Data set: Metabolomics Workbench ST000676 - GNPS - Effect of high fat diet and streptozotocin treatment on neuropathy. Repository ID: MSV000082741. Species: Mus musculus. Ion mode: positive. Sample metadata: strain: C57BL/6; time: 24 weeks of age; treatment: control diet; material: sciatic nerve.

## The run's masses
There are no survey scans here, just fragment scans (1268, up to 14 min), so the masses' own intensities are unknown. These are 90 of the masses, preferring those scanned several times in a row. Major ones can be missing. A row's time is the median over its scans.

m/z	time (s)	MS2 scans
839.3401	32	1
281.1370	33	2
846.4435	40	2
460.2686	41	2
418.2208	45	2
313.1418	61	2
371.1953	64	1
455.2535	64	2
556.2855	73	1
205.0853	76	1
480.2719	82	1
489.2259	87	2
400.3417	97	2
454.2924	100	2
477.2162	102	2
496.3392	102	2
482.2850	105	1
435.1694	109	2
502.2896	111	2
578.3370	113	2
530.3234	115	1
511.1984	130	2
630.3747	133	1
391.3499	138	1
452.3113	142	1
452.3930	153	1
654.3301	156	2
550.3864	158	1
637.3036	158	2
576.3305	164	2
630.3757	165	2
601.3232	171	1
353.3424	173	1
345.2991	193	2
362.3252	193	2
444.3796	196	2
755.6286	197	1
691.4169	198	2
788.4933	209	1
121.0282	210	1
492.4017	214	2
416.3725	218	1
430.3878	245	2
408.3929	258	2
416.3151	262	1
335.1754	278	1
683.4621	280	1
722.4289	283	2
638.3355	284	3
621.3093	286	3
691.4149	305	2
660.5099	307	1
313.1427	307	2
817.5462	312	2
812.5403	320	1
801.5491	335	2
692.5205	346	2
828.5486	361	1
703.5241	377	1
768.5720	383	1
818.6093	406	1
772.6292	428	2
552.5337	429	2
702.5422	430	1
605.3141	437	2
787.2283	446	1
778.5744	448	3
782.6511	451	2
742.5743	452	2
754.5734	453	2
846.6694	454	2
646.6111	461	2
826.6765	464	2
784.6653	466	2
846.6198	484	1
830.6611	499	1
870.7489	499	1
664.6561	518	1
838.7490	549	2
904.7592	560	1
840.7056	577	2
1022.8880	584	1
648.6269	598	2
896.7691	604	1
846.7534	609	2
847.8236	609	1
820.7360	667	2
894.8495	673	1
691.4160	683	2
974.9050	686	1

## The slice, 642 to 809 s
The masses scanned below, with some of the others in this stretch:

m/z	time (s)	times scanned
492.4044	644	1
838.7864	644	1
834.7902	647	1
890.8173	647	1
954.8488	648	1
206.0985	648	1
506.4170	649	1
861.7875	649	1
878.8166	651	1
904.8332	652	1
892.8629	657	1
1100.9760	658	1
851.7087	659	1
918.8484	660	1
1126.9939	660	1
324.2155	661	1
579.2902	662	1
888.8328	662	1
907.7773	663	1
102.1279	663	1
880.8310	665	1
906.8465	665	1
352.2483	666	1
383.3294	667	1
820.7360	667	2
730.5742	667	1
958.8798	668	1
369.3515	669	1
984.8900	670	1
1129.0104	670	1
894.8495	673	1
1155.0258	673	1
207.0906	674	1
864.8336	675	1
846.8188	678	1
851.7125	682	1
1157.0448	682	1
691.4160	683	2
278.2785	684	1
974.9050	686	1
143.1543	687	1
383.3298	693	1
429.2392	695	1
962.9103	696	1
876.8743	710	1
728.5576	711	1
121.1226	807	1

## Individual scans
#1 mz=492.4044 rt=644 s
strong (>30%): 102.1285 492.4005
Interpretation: Tentative composition C30H54NO4+. Confidence 0.74.
Assigned peaks:
- 102.1285 C6H16N+
- 492.4005 C30H54NO4+ precursor

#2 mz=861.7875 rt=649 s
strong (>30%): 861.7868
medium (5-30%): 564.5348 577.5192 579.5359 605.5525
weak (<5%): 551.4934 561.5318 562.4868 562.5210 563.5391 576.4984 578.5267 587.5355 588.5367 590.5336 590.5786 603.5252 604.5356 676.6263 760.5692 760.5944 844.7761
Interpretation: Tentative composition C55H105O6+.
Assigned peaks:
- 563.5391 C37H71O3+
- 577.5192 C37H69O4+
- 579.5359 C37H71O4+
- 605.5525 C39H73O4+
- 861.7868 C55H105O6+ precursor

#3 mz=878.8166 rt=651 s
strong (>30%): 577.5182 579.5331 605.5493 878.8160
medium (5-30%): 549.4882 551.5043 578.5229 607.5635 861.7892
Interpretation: [M+NH4]+ of TG 52:1, C55H104O6 (rule-based lipid annotation). Only the total of carbons and double bonds is known.
Assigned peaks:
- 549.4882 C35H65O4+
- 551.5043 C35H67O4+
- 577.5182 C37H69O4+
- 579.5331 C37H71O4+
- 605.5493 C39H73O4+
- 607.5635 C39H75O4+
- 861.7892 C55H105O6+ (NH3 lost)
- 878.8160 C55H108NO6+ precursor

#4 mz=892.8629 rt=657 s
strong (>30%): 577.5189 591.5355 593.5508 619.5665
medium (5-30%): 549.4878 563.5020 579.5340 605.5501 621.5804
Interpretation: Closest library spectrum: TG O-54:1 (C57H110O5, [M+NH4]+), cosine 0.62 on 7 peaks; too weak to name it.

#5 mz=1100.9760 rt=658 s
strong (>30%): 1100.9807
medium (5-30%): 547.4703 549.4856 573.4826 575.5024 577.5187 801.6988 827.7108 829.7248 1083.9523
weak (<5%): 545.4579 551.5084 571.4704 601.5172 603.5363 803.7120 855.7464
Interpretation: Tentative composition C69H130NO8+. Confidence 0.59.
Chance of each structure for C69H126O8 [M+NH4]+:
- CCCC=CCC=CCCCCCCCC(=O)OC(COC(=O)CCCCCCCC=CCCCCCC)COC(=O)CCCCCC(CCCCCCCCCCC)OC(=O)CCCCCCCCCCCCCCC (in silico): 7%
- CCCC=CCC=CCCCCCCCC(=O)OC(COC(=O)CCCCCCCC=CCCCCCC)COC(=O)CCCCCCCC(CCCCCCCCC)OC(=O)CCCCCCCCCCCCCCC (in silico): 3%
- not listed: 90%
Assigned peaks:
- 801.6988 C51H93O6+
- 803.7120 C51H95O6+
- 827.7108 C53H95O6+
- 829.7248 C53H97O6+
- 855.7464 C55H99O6+
- 1083.9523 C69H127O8+ (NH3 lost)
- 1100.9807 C69H130NO8+ precursor

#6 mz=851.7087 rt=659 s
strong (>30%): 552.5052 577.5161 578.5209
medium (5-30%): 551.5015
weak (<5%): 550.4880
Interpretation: Tentative composition C53H96NaO6+.

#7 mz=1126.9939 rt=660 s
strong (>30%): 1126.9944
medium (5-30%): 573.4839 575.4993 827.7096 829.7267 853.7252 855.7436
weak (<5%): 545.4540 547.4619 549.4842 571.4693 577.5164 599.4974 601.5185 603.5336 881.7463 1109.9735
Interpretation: Tentative composition C71H132NO8+. Confidence 0.67. Class: Glycerolipids.
Assigned peaks:
- 827.7096 C53H95O6+
- 829.7267 C53H97O6+
- 853.7252 C55H97O6+
- 855.7436 C55H99O6+
- 1109.9735 C71H129O8+ (NH3 lost)
- 1126.9944 C71H132NO8+ precursor

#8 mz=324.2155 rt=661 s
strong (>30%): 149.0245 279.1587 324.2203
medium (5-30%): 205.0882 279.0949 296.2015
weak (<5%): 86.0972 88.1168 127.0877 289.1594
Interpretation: Losses from the precursor: C2H7N to 279.1587. Low-mass fragments fit 86.0972 C5H12N+.

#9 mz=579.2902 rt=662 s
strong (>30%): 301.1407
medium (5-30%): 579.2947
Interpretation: Tentative composition C32H44NaO8+. Confidence 0.82.
Assigned peaks:
- 301.1407 C16H22NaO4+
- 579.2947 C32H44NaO8+ precursor

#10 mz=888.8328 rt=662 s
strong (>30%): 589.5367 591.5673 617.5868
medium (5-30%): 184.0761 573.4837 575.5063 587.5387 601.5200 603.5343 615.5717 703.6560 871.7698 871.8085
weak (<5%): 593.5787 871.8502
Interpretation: Tentative composition C57H110NO5+.
Assigned peaks:
- 184.0761 C12H10NO+
- 587.5387 C39H71O3+
- 591.5673 C39H75O3+
- 603.5343 C39H71O4+
- 615.5717 C41H75O3+
- 617.5868 C41H77O3+
- 703.6560 C46H87O4+
- 871.8085 C57H107O5+ (NH3 lost)

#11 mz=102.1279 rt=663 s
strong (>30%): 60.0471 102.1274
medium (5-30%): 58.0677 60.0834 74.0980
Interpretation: Tentative composition C6H16N+. Possibly formed in the source. Much of the strong signal is not assigned to this ion.

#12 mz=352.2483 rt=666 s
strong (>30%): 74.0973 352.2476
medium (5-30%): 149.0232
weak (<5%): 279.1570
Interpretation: The ion is C20H34NO4+. This scan alone may not settle the call. Confidence 0.92.
Assigned peaks:
- 74.0973 C4H12N+
- 149.0232 C8H5O3+
- 352.2476 C20H34NO4+ precursor

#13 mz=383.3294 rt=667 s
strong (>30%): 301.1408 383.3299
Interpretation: Tentative composition C27H43O+. This spectrum alone may not be enough to confirm it.

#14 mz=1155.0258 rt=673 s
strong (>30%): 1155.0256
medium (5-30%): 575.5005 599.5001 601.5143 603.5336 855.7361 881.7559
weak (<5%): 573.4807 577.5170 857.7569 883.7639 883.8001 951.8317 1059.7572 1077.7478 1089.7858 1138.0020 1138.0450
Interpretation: The ion is C73H136NO8+.

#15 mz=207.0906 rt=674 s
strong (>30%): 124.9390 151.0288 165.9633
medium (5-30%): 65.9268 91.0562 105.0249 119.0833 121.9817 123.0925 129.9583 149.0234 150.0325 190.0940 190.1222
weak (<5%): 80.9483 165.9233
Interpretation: Probably not a sample metabolite as such: calcium adduct ion, CaC8H18NONa+. Confidence 0.67.

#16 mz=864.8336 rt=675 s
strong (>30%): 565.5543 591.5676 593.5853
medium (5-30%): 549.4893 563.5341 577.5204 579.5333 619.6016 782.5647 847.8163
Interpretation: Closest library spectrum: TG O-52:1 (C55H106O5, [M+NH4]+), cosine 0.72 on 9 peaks; too weak to name it.

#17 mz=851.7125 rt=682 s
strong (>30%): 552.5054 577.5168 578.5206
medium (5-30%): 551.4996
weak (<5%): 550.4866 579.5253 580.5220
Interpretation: Tentative composition C53H96NaO6+.

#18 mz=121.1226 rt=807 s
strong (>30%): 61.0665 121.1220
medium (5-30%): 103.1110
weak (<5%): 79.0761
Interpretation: Tentative composition C6H17O2+. Much of the strong signal is not assigned to this ion.

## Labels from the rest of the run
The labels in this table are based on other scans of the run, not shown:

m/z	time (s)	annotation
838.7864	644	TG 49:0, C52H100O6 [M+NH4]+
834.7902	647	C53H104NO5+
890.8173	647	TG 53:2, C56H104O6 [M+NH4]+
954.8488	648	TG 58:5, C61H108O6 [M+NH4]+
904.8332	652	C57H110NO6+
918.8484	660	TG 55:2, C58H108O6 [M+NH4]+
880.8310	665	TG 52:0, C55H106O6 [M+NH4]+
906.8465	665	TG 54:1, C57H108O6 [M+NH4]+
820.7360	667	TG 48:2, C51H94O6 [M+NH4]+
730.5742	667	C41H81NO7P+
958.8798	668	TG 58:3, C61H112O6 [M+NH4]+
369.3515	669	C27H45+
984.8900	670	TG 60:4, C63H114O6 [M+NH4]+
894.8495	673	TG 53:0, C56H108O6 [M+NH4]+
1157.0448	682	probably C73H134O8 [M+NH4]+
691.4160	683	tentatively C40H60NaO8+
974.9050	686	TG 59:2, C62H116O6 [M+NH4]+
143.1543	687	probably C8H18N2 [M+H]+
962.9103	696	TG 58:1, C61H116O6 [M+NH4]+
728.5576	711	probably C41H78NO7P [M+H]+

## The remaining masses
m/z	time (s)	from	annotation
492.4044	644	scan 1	tentatively C30H54NO4+
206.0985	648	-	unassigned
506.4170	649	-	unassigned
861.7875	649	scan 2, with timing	probably [M+H]+ of the molecule that gives 878.8166 (TG 52:1)
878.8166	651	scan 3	TG 52:1, C55H104O6 [M+NH4]+
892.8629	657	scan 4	unassigned
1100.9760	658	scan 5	tentatively C69H130NO8+
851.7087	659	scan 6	tentatively C53H96NaO6+
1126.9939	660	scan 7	tentatively C71H132NO8+
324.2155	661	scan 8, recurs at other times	unassigned (perhaps background, or a peak's tail)
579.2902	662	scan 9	tentatively C32H44NaO8+
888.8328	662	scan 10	tentatively C57H110NO5+
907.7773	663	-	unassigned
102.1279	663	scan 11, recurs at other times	tentatively C6H16N+ (the spectrum may be mixed) (perhaps background, or a peak's tail)
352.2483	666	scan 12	probably C20H34NO4+
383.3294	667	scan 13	tentatively C27H43O+
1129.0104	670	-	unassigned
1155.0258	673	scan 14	probably C73H136NO8+
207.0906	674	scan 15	probably a calcium adduct ion
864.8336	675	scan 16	unassigned
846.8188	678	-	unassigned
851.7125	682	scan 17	tentatively C53H96NaO6+
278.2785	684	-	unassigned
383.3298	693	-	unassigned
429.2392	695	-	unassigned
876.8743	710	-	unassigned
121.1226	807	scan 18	tentatively C6H17O2+ (the spectrum may be mixed)

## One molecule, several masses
- At 651 s, 2 masses probably come from one molecule, TG 52:1 (C55H104O6): 878.8166 [M+NH4]+ and 861.7875 [M+H]+.